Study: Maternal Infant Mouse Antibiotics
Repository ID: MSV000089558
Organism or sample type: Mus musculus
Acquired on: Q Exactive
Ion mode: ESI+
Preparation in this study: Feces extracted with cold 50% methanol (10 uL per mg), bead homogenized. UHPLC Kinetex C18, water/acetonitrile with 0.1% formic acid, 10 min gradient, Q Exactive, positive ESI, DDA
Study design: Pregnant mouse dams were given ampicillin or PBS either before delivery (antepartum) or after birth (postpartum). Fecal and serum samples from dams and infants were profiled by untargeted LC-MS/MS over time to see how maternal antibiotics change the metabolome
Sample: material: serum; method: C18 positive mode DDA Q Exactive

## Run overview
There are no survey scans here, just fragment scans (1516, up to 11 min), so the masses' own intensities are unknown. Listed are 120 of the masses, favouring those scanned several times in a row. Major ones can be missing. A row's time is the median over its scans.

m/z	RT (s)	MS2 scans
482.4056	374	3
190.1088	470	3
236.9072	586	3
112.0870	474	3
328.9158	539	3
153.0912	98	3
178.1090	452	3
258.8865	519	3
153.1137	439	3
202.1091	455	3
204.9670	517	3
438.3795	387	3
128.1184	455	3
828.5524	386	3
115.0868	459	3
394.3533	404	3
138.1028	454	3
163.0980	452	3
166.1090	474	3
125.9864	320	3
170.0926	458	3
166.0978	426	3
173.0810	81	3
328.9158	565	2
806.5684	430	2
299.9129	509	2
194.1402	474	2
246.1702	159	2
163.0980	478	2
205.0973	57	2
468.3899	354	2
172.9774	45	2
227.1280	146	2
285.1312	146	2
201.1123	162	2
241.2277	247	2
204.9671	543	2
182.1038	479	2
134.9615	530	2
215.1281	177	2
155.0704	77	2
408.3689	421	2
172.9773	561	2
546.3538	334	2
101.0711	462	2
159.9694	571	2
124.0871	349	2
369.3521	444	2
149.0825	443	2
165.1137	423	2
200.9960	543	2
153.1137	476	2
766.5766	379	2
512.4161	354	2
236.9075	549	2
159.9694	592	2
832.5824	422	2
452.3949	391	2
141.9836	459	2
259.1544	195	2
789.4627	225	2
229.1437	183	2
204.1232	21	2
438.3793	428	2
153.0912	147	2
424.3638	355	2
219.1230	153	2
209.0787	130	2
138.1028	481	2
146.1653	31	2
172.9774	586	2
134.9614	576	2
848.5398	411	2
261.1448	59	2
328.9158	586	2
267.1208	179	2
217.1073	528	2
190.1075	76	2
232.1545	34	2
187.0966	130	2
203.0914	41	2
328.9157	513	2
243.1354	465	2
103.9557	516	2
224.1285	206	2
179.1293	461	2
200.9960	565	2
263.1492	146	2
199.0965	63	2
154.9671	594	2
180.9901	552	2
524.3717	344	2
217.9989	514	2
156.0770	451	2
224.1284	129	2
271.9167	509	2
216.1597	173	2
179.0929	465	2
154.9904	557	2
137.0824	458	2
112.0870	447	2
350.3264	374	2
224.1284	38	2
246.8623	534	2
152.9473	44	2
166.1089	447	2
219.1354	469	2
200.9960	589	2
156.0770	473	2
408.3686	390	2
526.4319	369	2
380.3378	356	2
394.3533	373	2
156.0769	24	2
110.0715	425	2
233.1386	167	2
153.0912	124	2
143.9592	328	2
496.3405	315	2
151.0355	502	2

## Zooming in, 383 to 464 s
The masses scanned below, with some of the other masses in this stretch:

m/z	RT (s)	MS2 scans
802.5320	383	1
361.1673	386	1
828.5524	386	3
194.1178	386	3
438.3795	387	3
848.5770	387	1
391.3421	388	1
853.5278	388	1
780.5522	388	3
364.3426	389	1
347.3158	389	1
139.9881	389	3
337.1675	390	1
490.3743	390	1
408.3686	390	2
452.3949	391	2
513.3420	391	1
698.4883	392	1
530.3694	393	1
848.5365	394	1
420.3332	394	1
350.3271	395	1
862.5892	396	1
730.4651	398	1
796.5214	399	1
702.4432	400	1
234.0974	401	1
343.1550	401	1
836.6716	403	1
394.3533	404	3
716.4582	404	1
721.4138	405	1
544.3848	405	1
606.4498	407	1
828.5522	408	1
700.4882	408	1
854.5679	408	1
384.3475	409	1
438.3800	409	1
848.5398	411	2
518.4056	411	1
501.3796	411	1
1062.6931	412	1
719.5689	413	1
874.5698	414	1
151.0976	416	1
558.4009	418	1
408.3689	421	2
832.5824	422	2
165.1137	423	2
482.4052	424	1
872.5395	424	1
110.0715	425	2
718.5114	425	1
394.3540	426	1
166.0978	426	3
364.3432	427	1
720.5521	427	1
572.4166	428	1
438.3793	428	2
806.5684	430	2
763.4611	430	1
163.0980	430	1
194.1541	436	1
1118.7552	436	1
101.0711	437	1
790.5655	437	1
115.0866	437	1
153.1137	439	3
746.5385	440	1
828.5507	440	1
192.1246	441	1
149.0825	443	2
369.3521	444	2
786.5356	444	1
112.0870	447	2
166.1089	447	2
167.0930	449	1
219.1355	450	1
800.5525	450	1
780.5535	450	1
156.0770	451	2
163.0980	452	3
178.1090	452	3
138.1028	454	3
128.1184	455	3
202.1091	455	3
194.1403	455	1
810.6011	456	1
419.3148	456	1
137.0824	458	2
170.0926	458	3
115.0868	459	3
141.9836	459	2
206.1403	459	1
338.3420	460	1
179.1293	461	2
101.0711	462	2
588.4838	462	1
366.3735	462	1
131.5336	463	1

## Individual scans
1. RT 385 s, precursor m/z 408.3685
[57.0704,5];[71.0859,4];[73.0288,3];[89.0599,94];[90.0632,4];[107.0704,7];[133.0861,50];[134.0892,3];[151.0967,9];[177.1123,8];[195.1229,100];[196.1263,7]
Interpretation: Tentatively 2-[2-[2-(2-tetradecoxyethoxy)ethoxy]ethoxy]ethanol, CCCCCCCCCCCCCCOCCOCCOCCOCCO or a related isomer (C22H46O5, [M+NH4]+). Estimated probability 0.64. Class: Organooxygen compounds.
Peak formulas, by exact mass:
- 57.0704 C4H9+
- 71.0859 C5H11+
- 107.0704 C4H11O3+
- 151.0967 C6H15O4+
- 195.1229 C8H19O5+

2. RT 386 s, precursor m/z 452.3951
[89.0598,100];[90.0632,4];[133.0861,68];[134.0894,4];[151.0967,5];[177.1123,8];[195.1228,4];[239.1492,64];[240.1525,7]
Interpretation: Likely CCCCCCCCCCCCCCOCCOCCOCCOCCOCCO or a close isomer (C24H50O6, [M+NH4]+). Estimated probability 0.75. Class: Organooxygen compounds.
Peak formulas, by exact mass:
- 151.0967 C6H15O4+
- 195.1228 C8H19O5+
- 239.1492 C10H23O6+

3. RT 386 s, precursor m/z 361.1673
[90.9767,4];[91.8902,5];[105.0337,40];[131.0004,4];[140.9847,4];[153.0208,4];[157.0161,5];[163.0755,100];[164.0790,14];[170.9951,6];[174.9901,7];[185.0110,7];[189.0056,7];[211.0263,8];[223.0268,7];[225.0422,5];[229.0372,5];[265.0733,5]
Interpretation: Formula candidates: C20H26ClN2O2+, score 0.09.

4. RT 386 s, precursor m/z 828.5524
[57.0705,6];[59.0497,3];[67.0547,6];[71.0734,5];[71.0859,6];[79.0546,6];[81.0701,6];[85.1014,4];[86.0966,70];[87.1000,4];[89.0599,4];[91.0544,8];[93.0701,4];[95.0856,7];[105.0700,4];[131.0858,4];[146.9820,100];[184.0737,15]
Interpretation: A weak lead: PC 38:6, C46H80NO8P, [M+Na]+. Estimated probability 0.58.
Peak formulas, by exact mass:
- 57.0705 C4H9+
- 67.0547 C5H7+
- 71.0859 C5H11+
- 79.0546 C6H7+
- 81.0701 C6H9+
- 86.0966 C5H12N+
- 91.0544 C7H7+
- 95.0856 C7H11+
- 105.0700 C8H9+
- 146.9820 C2H5NaO4P+

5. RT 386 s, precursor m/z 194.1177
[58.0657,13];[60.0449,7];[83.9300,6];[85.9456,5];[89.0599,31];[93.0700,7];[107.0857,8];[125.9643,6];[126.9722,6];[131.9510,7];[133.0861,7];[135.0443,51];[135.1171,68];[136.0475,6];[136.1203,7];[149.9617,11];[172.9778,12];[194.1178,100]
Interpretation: Tentative composition C11H16NO2+. Estimated probability 0.80.
Peak formulas, by exact mass:
- 58.0657 C3H8N+
- 60.0449 C2H6NO+
- 93.0700 C7H9+
- 107.0857 C8H11+ (loss of C3H5NO2)
- 135.0443 C8H7O2+ (loss of C3H9N)
- 135.1171 C10H15+ (loss of CHNO2)
- 194.1178 C11H16NO2+ precursor

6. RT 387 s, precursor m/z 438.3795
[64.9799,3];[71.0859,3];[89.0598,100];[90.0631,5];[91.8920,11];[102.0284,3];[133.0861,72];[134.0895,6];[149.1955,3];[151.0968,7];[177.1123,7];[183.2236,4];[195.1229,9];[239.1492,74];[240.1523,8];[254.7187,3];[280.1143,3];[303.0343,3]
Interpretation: Likely formula C23H48O6 ([M+NH4]+, ion C23H52NO6+). Estimated probability 0.90. Class: Organooxygen compounds.
Possible structures for C23H48O6 [M+NH4]+ (probability):
- 2-[2-[2-[2-(2-tridecoxyethoxy)ethoxy]ethoxy]ethoxy]ethanol, CCCCCCCCCCCCCOCCOCCOCCOCCOCCO, p=13%
- CCCCCCCCCCCC(C)OCCOCCOCCOCCOCCO (in silico), p=8%
- CCCCCCCC(CCCCC)OCCOCCOCCOCCOCCO, p=3%
- none of these, p=76%
Peak formulas, by exact mass:
- 151.0968 C6H15O4+
- 195.1229 C8H19O5+
- 239.1492 C10H23O6+

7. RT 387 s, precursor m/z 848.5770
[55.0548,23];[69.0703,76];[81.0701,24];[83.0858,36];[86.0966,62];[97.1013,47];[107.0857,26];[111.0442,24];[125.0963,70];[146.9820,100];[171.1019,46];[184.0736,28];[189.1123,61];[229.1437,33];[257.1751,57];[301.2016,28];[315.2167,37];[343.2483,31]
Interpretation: Tentative composition C46H84NNaO9P+. This ion alone may not settle the call. Estimated probability 0.57.
Peak formulas, by exact mass:
- 55.0548 C4H7+
- 69.0703 C5H9+
- 81.0701 C6H9+
- 83.0858 C6H11+
- 86.0966 C5H12N+
- 97.1013 C7H13+
- 107.0857 C8H11+
- 111.0442 C6H7O2+
- 125.0963 C8H13O+
- 146.9820 C2H5NaO4P+
- 171.1019 C9H15O3+
- 189.1123 C9H17O4+
- 229.1437 C12H21O4+
- 257.1751 C14H25O4+
- 301.2016 C16H29O5+
- 315.2167 C17H31O5+
- 343.2483 C19H35O5+

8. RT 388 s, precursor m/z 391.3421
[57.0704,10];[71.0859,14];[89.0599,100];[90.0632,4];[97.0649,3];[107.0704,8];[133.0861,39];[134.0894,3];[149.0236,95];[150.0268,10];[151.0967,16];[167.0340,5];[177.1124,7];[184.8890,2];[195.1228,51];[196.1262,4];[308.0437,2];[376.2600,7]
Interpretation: Comes out with scan 1, and together they fit one molecule, C22H46O5, as [M+NH4]+ there and [M+H]+ here. Tentatively 2-[2-[2-(2-tetradecoxyethoxy)ethoxy]ethoxy]ethanol, CCCCCCCCCCCCCCOCCOCCOCCOCCO or a related isomer (C22H46O5, [M+H]+). Estimated probability 0.65. Class: Organooxygen compounds.
Peak formulas, by exact mass:
- 57.0704 C4H9+
- 71.0859 C5H11+
- 107.0704 C4H11O3+
- 151.0967 C6H15O4+
- 195.1228 C8H19O5+

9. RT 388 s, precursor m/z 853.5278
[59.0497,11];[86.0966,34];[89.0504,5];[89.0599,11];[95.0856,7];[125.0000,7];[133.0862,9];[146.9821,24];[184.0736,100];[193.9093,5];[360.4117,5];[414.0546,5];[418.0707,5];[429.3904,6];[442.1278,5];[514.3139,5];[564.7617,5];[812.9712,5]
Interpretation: Small ions: 133.0862 C6H13O3+, 95.0856 C7H11+, 89.0599 C4H9O2+, 86.0966 C5H12N+, 59.0497 C3H7O+.

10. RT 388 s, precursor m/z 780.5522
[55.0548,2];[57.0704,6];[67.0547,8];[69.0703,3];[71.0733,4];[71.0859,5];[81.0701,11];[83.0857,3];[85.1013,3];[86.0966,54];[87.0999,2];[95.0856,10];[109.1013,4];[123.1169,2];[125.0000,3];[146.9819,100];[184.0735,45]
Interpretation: Tentative composition C44H79NO8P+. Estimated probability 0.69. Class: Glycerophospholipids.
Peak formulas, by exact mass:
- 57.0704 C4H9+
- 67.0547 C5H7+
- 71.0859 C5H11+
- 81.0701 C6H9+
- 86.0966 C5H12N+
- 95.0856 C7H11+
- 109.1013 C8H13+
- 184.0735 C5H15NO4P+

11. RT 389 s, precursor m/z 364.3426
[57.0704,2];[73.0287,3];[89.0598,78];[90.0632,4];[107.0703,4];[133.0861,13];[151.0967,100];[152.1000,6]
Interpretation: Tentatively 2-[2-(2-tetradecoxyethoxy)ethoxy]ethanol, CCCCCCCCCCCCCCOCCOCCOCCO or a related isomer (C20H42O4, [M+NH4]+). Estimated probability 0.52. Class: Organooxygen compounds.
Peak formulas, by exact mass:
- 107.0703 C4H11O3+
- 151.0967 C6H15O4+

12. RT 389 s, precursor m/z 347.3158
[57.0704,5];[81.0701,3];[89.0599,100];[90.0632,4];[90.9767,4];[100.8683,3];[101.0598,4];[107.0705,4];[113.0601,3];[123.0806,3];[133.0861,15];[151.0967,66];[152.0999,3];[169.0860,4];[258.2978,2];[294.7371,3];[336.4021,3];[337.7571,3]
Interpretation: Appears at about the same time as scan 11, and together they fit one molecule, C20H42O4, as [M+NH4]+ there and [M+H]+ here. Likely 2-[2-(2-tetradecoxyethoxy)ethoxy]ethanol, CCCCCCCCCCCCCCOCCOCCOCCO or a close isomer (C20H42O4, [M+H]+). Estimated probability 0.73. Class: Organooxygen compounds.
Peak formulas, by exact mass:
- 57.0704 C4H9+
- 151.0967 C6H15O4+

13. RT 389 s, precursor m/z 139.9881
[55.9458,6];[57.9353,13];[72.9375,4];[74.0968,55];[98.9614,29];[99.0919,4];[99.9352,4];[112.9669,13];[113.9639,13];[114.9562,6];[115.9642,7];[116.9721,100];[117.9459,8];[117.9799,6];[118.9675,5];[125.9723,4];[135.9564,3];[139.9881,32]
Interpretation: Likely inorganic or metal-containing ion. Estimated probability 0.80.

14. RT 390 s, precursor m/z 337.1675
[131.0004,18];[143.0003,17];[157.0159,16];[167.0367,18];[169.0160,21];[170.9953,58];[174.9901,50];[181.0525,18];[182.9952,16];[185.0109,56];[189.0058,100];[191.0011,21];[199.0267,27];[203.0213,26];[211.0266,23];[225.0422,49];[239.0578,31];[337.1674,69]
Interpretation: Likely metal adduct ion. Estimated probability 0.88.

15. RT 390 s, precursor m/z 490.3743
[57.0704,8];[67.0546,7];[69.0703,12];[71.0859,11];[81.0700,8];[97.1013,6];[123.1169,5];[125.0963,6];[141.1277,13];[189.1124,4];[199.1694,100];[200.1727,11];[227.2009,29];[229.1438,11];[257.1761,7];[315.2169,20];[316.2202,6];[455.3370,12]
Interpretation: Likely formula C26H48O7 ([M+NH4]+, ion C26H52NO7+). Estimated probability 0.92. Class: Fatty Acyls.
Peak formulas, by exact mass:
- 57.0704 C4H9+
- 67.0546 C5H7+
- 69.0703 C5H9+
- 71.0859 C5H11+
- 81.0700 C6H9+
- 97.1013 C7H13+
- 123.1169 C9H15+
- 125.0963 C8H13O+
- 141.1277 C9H17O+
- 189.1124 C9H17O4+
- 199.1694 C12H23O2+
- 227.2009 C14H27O2+
- 229.1438 C12H21O4+
- 315.2169 C17H31O5+
- 455.3370 C26H47O6+ (loss of H2O + NH3)

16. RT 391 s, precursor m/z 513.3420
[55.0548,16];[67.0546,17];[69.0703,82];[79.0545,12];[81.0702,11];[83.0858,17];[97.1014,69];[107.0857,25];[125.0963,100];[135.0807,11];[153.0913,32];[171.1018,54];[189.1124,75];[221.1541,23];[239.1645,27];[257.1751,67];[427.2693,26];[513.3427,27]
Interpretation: Tentative composition C28H49O8+. Estimated probability 0.74.
Peak formulas, by exact mass:
- 55.0548 C4H7+
- 67.0546 C5H7+
- 69.0703 C5H9+
- 79.0545 C6H7+
- 81.0702 C6H9+
- 83.0858 C6H11+
- 97.1014 C7H13+
- 107.0857 C8H11+
- 125.0963 C8H13O+
- 135.0807 C9H11O+
- 153.0913 C9H13O2+
- 171.1018 C9H15O3+
- 189.1124 C9H17O4+
- 221.1541 C14H21O2+
- 239.1645 C14H23O3+
- 257.1751 C14H25O4+
- 427.2693 C23H39O7+ (loss of C5H10O)
- 513.3427 C28H49O8+ precursor

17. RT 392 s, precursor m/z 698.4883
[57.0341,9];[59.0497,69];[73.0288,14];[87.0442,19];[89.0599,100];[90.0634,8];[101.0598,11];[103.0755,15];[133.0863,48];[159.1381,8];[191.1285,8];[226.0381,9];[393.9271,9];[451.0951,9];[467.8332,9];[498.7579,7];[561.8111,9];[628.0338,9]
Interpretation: Small ions: 159.1381 C9H19O2+, 133.0863 C6H13O3+, 103.0755 C5H11O2+, 101.0598 C5H9O2+, 89.0599 C4H9O2+, 87.0442 C4H7O2+, 73.0288 C3H5O2+, 59.0497 C3H7O+. Commonly read as 133.0863 (polyethylene glycol unit), 89.0599 (polyethylene glycol unit), though other structures fit.

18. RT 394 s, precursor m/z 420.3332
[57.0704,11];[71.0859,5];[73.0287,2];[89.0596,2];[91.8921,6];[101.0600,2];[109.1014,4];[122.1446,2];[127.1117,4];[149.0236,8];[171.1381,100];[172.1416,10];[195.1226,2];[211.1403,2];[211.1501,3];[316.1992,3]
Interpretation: Likely Triethylene glycol bis(2-ethylhexanoate), CCCCC(CC)C(=O)OCCOCCOCCOC(=O)C(CC)CCCC (C22H42O6, [M+NH4]+). Estimated probability 0.84.
Possible structures for C22H42O6 [M+NH4]+ (probability):
- Triethylene glycol bis(2-ethylhexanoate), CCCCC(CC)C(=O)OCCOCCOCCOC(=O)C(CC)CCCC, p=84%
- none of these, p=16%
Peak formulas, by exact mass:
- 57.0704 C4H9+ (*CCCC)
- 71.0859 C5H11+
- 127.1117 C8H15O+ (*C(=O)C(CC)CCCC)
- 171.1381 C10H19O2+ (*CCOC(=O)C(CC)CCCC)

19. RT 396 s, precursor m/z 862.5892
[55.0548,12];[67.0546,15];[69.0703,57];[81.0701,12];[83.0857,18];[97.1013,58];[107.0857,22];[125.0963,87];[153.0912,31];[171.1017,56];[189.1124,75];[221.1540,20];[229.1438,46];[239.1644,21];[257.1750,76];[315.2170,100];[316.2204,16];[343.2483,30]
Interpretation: Small ions: 171.1017 C9H15O3+, 153.0912 C9H13O2+, 125.0963 C8H13O+, 107.0857 C8H11+, 97.1013 C7H13+, 83.0857 C6H11+, 81.0701 C6H9+, 69.0703 C5H9+, 67.0546 C5H7+.

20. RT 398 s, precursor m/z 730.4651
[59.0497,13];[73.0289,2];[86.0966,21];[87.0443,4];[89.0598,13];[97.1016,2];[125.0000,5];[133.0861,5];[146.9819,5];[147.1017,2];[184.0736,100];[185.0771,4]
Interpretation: Tentative composition C36H70NNaO10P+. Estimated probability 0.66.
Peak formulas, by exact mass:
- 59.0497 C3H7O+
- 86.0966 C5H12N+
- 146.9819 C2H5NaO4P+

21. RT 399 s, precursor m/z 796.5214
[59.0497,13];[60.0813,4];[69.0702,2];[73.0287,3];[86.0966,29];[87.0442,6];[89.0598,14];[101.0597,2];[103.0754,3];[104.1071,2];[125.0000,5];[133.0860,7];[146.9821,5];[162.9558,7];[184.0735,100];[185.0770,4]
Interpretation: Small ions: 133.0860 C6H13O3+, 89.0598 C4H9O2+, 87.0442 C4H7O2+, 86.0966 C5H12N+, 59.0497 C3H7O+.

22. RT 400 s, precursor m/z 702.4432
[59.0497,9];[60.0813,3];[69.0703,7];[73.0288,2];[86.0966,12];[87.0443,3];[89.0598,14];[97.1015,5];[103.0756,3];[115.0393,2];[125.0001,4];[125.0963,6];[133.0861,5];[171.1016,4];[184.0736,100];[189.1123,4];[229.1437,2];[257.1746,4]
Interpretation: Small ions: 133.0861 C6H13O3+, 125.0963 C8H13O+, 89.0598 C4H9O2+, 86.0966 C5H12N+, 69.0703 C5H9+, 59.0497 C3H7O+.

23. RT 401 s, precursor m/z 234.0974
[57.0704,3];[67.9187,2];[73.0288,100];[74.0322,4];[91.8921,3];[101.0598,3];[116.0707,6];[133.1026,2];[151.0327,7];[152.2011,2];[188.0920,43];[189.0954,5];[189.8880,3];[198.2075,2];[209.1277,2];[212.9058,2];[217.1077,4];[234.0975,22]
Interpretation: Likely formula C9H15NO6 ([M+H]+, ion C9H16NO6+). Estimated probability 0.81. Class: Carboxylic acids and derivatives. This scan alone may not settle the call.
Possible structures for C9H15NO6 [M+H]+ (probability):
- 2-[bis(2-formyloxyethyl)amino]ethyl formate, O=COCCN(CCOC=O)CCOC=O, p=41%
- 3-[bis(2-formyloxyethyl)amino]propanoic acid, O=COCCN(CCOC=O)CCC(=O)O, p=4%
- none of these, p=55%
Peak formulas, by exact mass:
- 73.0288 C3H5O2+
- 116.0707 C5H10NO2+
- 188.0920 C8H14NO4+ (loss of CH2O2)
- 234.0975 C9H16NO6+ precursor

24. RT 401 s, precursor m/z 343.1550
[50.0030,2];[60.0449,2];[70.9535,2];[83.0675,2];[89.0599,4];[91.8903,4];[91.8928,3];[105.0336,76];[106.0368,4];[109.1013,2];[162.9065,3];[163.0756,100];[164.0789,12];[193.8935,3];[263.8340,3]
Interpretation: [M+H]+ of C20H22O5; best candidate, uncertain: Di(propylene glycol) dibenzoate, CC(COCC(C)OC(=O)c1ccccc1)OC(=O)c1ccccc1. Estimated probability 0.60. Class: Benzene and substituted derivatives.
Possible structures for C20H22O5 [M+H]+ (probability):
- Di(propylene glycol) dibenzoate, CC(COCC(C)OC(=O)c1ccccc1)OC(=O)c1ccccc1, p=60%
- 2-(2-benzoyloxypropoxy)propyl benzoate, CC(COC(=O)c1ccccc1)OCC(C)OC(=O)c1ccccc1, p=11%
- 3-(3-benzoyloxypropoxy)propyl benzoate, O=C(OCCCOCCCOC(=O)c1ccccc1)c1ccccc1, p=10%
- 2-(1-benzoyloxypropan-2-yloxy)propyl benzoate, CC(COC(=O)c1ccccc1)OC(C)COC(=O)c1ccccc1, p=9%
- none of these, p=10%
Peak formulas, by exact mass:
- 105.0336 C7H5O+
- 163.0756 C10H11O2+

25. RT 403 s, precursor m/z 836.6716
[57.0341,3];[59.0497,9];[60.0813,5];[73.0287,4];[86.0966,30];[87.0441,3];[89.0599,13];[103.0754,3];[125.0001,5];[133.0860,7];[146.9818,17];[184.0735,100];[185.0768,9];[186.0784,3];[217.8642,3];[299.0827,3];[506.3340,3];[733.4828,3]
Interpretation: Small ions: 133.0860 C6H13O3+, 89.0599 C4H9O2+, 86.0966 C5H12N+, 59.0497 C3H7O+.

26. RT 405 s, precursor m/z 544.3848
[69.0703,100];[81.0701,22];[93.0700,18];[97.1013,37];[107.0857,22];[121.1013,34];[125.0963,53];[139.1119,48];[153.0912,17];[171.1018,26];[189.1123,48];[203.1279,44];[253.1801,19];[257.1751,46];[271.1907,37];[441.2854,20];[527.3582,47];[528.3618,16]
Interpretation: Likely formula C29H50O8 ([M+NH4]+, ion C29H54NO8+). Estimated probability 0.96.
Peak formulas, by exact mass:
- 69.0703 C5H9+
- 81.0701 C6H9+
- 93.0700 C7H9+
- 97.1013 C7H13+
- 107.0857 C8H11+
- 121.1013 C9H13+
- 125.0963 C8H13O+
- 139.1119 C9H15O+
- 153.0912 C9H13O2+
- 171.1018 C9H15O3+
- 189.1123 C9H17O4+
- 203.1279 C10H19O4+
- 253.1801 C15H25O3+
- 257.1751 C14H25O4+
- 271.1907 C15H27O4+
- 441.2854 C24H41O7+
- 527.3582 C29H51O8+ (loss of NH3)

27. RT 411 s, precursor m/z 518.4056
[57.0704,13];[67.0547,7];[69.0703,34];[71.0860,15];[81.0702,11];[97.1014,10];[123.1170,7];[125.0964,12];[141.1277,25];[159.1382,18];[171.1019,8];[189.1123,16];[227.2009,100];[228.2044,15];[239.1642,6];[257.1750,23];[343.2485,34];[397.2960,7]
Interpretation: Likely formula C28H52O7 ([M+NH4]+, ion C28H56NO7+). Estimated probability 1.00. Class: Fatty Acyls.
Possible structures for C28H52O7 [M+NH4]+ (probability):
- CCCCCCCCC(=O)OCC(C)(C)COC(=O)CCCCCCCC(=O)OCC(C)(C)CO (in silico), p=15%
- none of these, p=85%
Peak formulas, by exact mass:
- 57.0704 C4H9+
- 67.0547 C5H7+
- 69.0703 C5H9+
- 71.0860 C5H11+
- 81.0702 C6H9+
- 97.1014 C7H13+
- 123.1170 C9H15+
- 125.0964 C8H13O+
- 141.1277 C9H17O+
- 159.1382 C9H19O2+
- 171.1019 C9H15O3+
- 189.1123 C9H17O4+
- 227.2009 C14H27O2+
- 239.1642 C14H23O3+
- 257.1750 C14H25O4+
- 343.2485 C19H35O5+

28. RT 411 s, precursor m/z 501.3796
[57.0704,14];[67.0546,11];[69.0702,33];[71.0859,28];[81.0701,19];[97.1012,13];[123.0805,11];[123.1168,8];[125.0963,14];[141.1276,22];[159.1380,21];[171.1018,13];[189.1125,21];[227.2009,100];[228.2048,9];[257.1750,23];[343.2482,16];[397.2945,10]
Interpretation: Elutes with scan 27, and together they fit one molecule, C28H52O7, as [M+NH4]+ there and [M+H]+ here. So this ion is probably C28H53O7+.
Peak formulas, by exact mass:
- 57.0704 C4H9+
- 67.0546 C5H7+
- 69.0702 C5H9+
- 71.0859 C5H11+
- 81.0701 C6H9+
- 97.1012 C7H13+
- 123.0805 C8H11O+
- 123.1168 C9H15+
- 125.0963 C8H13O+
- 141.1276 C9H17O+
- 159.1380 C9H19O2+
- 171.1018 C9H15O3+
- 189.1125 C9H17O4+
- 227.2009 C14H27O2+
- 257.1750 C14H25O4+
- 343.2482 C19H35O5+
- 397.2945 C23H41O5+

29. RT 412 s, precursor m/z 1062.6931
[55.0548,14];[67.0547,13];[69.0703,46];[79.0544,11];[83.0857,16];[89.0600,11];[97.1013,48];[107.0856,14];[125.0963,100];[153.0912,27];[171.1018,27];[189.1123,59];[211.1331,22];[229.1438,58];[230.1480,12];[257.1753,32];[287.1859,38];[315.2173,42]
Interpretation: Small ions: 171.1018 C9H15O3+, 153.0912 C9H13O2+, 125.0963 C8H13O+, 107.0856 C8H11+, 97.1013 C7H13+, 89.0600 C4H9O2+, 83.0857 C6H11+, 79.0544 C6H7+, 69.0703 C5H9+, 67.0547 C5H7+.

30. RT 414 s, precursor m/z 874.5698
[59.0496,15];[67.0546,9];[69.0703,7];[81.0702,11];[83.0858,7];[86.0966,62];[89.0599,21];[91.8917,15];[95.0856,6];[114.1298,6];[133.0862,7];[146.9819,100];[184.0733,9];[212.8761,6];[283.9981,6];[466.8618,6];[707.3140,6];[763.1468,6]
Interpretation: Small ions: 133.0862 C6H13O3+, 95.0856 C7H11+, 89.0599 C4H9O2+, 86.0966 C5H12N+, 83.0858 C6H11+, 81.0702 C6H9+, 69.0703 C5H9+, 67.0546 C5H7+, 59.0496 C3H7O+. Commonly read as 89.0599 (polyethylene glycol unit), though other structures fit.

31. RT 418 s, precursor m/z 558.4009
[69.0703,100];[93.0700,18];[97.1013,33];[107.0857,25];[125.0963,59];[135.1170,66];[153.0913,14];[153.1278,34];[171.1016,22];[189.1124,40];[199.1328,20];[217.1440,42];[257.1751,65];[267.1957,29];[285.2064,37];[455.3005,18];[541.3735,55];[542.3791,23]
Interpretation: Likely formula C30H52O8 ([M+NH4]+, ion C30H56NO8+). Estimated probability 0.94.
Peak formulas, by exact mass:
- 69.0703 C5H9+
- 93.0700 C7H9+
- 97.1013 C7H13+
- 107.0857 C8H11+
- 125.0963 C8H13O+
- 135.1170 C10H15+
- 153.0913 C9H13O2+
- 153.1278 C10H17O+
- 171.1016 C9H15O3+
- 189.1124 C9H17O4+
- 199.1328 C11H19O3+
- 217.1440 C11H21O4+
- 257.1751 C14H25O4+
- 267.1957 C16H27O3+
- 285.2064 C16H29O4+
- 455.3005 C25H43O7+
- 541.3735 C30H53O8+ (loss of NH3)

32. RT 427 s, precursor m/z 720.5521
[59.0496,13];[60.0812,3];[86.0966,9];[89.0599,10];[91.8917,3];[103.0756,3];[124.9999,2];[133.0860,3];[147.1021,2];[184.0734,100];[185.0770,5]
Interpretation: phosphatidylcholine; PC 31:0; C39H78NO8P; [M+H]+.
Peak formulas, by exact mass:
- 59.0496 C3H7O+
- 86.0966 C5H12N+
- 184.0734 C5H15NO4P+

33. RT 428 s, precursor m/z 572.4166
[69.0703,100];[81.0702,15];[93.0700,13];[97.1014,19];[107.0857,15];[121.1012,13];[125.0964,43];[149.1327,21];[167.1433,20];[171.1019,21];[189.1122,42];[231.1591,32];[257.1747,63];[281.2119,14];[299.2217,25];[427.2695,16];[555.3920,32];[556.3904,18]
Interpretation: Likely formula C31H54O8 ([M+NH4]+, ion C31H58NO8+). Estimated probability 0.95.
Peak formulas, by exact mass:
- 69.0703 C5H9+
- 81.0702 C6H9+
- 93.0700 C7H9+
- 97.1014 C7H13+
- 107.0857 C8H11+
- 121.1012 C9H13+
- 125.0964 C8H13O+
- 149.1327 C11H17+
- 167.1433 C11H19O+
- 171.1019 C9H15O3+
- 189.1122 C9H17O4+
- 231.1591 C12H23O4+
- 257.1747 C14H25O4+
- 281.2119 C17H29O3+
- 299.2217 C17H31O4+
- 427.2695 C23H39O7+

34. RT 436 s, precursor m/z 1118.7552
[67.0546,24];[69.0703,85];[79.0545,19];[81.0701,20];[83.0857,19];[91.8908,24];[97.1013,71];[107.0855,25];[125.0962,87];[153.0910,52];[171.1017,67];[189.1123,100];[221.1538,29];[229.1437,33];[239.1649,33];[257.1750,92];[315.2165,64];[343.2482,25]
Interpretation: Small ions: 171.1017 C9H15O3+, 125.0962 C8H13O+, 107.0855 C8H11+, 97.1013 C7H13+, 83.0857 C6H11+, 81.0701 C6H9+, 79.0545 C6H7+, 69.0703 C5H9+, 67.0546 C5H7+.

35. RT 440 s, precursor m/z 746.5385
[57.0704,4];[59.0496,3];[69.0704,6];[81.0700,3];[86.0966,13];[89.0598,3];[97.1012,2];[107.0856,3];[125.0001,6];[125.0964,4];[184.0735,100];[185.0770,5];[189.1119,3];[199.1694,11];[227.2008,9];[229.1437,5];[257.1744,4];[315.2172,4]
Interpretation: Small ions: 86.0966 C5H12N+, 69.0704 C5H9+.

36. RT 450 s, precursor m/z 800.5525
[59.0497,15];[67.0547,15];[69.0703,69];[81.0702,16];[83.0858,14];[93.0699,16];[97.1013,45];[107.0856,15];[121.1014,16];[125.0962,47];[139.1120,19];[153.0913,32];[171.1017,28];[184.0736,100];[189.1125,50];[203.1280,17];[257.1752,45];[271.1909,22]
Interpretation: Small ions: 171.1017 C9H15O3+, 153.0913 C9H13O2+, 139.1120 C9H15O+, 125.0962 C8H13O+, 121.1014 C9H13+, 107.0856 C8H11+, 97.1013 C7H13+, 93.0699 C7H9+, 83.0858 C6H11+, 81.0702 C6H9+, 69.0703 C5H9+, 67.0547 C5H7+, 59.0497 C3H7O+.

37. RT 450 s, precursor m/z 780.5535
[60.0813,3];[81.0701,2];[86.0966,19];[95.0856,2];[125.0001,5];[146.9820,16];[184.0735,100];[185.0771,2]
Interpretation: Ion formula C44H79NO8P+; adduct and structure open. Estimated probability 1.00. Class: Glycerophospholipids.
Peak formulas, by exact mass:
- 86.0966 C5H12N+
- 125.0001 C2H6O4P+
- 184.0735 C5H15NO4P+

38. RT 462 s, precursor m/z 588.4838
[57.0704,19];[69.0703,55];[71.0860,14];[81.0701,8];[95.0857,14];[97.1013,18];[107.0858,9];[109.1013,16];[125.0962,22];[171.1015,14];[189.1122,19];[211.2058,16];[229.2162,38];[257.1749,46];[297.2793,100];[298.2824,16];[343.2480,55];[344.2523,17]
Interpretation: Likely formula C33H62O7 ([M+NH4]+, ion C33H66NO7+). Estimated probability 0.99. Class: Fatty Acyls.
Peak formulas, by exact mass:
- 57.0704 C4H9+
- 69.0703 C5H9+
- 71.0860 C5H11+
- 81.0701 C6H9+
- 95.0857 C7H11+
- 97.1013 C7H13+
- 107.0858 C8H11+
- 109.1013 C8H13+
- 125.0962 C8H13O+
- 171.1015 C9H15O3+
- 189.1122 C9H17O4+
- 211.2058 C14H27O+
- 229.2162 C14H29O2+
- 257.1749 C14H25O4+
- 297.2793 C19H37O2+
- 343.2480 C19H35O5+

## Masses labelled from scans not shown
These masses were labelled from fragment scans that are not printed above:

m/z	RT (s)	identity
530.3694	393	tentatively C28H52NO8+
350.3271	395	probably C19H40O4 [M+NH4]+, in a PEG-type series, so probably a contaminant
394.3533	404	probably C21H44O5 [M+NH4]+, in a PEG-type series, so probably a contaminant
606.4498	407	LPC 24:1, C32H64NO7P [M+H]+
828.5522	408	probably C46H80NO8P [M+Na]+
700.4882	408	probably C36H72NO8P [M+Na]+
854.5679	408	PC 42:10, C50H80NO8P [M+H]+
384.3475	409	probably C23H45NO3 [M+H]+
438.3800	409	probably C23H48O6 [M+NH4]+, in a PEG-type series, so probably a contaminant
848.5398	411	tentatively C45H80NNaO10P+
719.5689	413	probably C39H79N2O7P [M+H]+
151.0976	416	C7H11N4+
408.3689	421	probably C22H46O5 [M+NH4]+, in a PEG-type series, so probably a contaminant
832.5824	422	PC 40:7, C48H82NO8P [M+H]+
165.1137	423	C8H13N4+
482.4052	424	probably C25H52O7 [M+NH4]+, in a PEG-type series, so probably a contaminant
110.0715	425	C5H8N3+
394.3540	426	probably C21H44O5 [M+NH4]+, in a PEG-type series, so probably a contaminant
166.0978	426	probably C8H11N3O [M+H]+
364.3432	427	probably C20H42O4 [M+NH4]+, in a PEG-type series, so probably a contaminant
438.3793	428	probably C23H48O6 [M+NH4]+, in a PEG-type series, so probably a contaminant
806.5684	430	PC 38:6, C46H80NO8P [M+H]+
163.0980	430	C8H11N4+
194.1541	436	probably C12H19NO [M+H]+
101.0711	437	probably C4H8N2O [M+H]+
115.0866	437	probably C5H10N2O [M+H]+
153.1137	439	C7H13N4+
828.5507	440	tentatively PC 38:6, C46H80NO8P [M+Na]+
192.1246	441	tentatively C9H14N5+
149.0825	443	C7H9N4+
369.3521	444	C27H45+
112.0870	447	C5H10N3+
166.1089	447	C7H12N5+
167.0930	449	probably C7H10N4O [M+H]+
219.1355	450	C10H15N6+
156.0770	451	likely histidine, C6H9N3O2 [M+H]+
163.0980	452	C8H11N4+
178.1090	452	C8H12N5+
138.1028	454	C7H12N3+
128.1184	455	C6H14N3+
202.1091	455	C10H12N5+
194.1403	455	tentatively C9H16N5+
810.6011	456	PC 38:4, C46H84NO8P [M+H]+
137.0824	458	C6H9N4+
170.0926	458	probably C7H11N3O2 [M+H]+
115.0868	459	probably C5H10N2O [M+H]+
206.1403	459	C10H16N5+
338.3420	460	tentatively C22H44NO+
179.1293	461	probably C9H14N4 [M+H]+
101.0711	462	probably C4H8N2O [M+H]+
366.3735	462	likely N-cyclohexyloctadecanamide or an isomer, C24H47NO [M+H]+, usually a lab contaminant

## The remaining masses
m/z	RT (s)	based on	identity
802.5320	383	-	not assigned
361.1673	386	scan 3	not assigned
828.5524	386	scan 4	tentatively PC 38:6, C46H80NO8P [M+Na]+
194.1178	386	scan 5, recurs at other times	tentatively C11H16NO2+ (perhaps background, or a peak's tail)
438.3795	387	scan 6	probably C23H48O6 [M+NH4]+, in a PEG-type series, so probably a contaminant
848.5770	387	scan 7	tentatively C46H84NNaO9P+
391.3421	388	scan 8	tentatively 2-[2-[2-(2-tetradecoxyethoxy)ethoxy]ethoxy]ethanol or an isomer, C22H46O5 [M+H]+, usually a lab contaminant
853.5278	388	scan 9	not assigned
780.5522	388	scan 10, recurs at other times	tentatively C44H79NO8P+ (perhaps background, or a peak's tail)
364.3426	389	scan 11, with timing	probably [M+NH4]+ of the molecule that gives 347.3158 (likely 2-[2-(2-tetradecoxyethoxy)ethoxy]ethanol or an isomer), usually a lab contaminant
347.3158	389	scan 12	likely 2-[2-(2-tetradecoxyethoxy)ethoxy]ethanol or an isomer, C20H42O4 [M+H]+, usually a lab contaminant
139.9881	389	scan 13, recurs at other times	probably an inorganic or metal-containing ion (perhaps background, or a peak's tail)
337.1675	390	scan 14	probably a metal adduct ion
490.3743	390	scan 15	probably C26H48O7 [M+NH4]+
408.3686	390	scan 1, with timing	probably [M+NH4]+ of the molecule that gives 391.3421 (C22H46O5), usually a lab contaminant
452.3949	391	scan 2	likely CCCCCCCCCCCCCCOCCOCCOCCOCCOCCO or an isomer, C24H50O6 [M+NH4]+, usually a lab contaminant
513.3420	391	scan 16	tentatively C28H49O8+
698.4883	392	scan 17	not assigned
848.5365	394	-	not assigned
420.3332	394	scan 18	likely Triethylene glycol bis(2-ethylhexanoate), C22H42O6 [M+NH4]+, usually a lab contaminant
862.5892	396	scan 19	not assigned
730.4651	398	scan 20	tentatively C36H70NNaO10P+
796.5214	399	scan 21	not assigned
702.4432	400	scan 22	not assigned
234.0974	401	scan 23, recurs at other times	probably C9H15NO6 [M+H]+ (perhaps background, or a peak's tail)
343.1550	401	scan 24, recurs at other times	tentatively Di(propylene glycol) dibenzoate, C20H22O5 [M+H]+, usually a lab contaminant (perhaps background, or a peak's tail)
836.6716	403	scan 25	not assigned
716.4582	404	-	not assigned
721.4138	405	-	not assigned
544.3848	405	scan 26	probably C29H50O8 [M+NH4]+
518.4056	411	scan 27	probably C28H52O7 [M+NH4]+
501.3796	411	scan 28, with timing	probably [M+H]+ of the molecule that gives 518.4056 (C28H52O7)
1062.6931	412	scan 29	not assigned
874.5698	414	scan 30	not assigned
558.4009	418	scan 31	probably C30H52O8 [M+NH4]+
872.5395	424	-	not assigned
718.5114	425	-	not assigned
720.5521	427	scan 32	PC 31:0, C39H78NO8P [M+H]+
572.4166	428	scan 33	probably C31H54O8 [M+NH4]+
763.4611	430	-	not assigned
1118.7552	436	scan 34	not assigned
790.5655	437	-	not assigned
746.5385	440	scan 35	not assigned
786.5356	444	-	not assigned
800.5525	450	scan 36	not assigned
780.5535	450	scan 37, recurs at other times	C44H79NO8P+ (perhaps background, or a peak's tail)
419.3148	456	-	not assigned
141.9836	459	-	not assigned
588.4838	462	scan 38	probably C33H62O7 [M+NH4]+
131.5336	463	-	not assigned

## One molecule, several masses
- At 388 s, 2 masses probably come from one molecule, tentatively 2-[2-[2-(2-tetradecoxyethoxy)ethoxy]ethoxy]ethanol or an isomer (C22H46O5), usually a lab contaminant: 391.3421 [M+H]+ and 408.3686 [M+NH4]+.
- At 389 s, 2 masses probably come from one molecule, likely 2-[2-(2-tetradecoxyethoxy)ethoxy]ethanol or an isomer (C20H42O4), usually a lab contaminant: 347.3158 [M+H]+ and 364.3426 [M+NH4]+.
- At 411 s, 2 masses probably come from one molecule, C28H52O7: 518.4056 [M+NH4]+ and 501.3796 [M+H]+.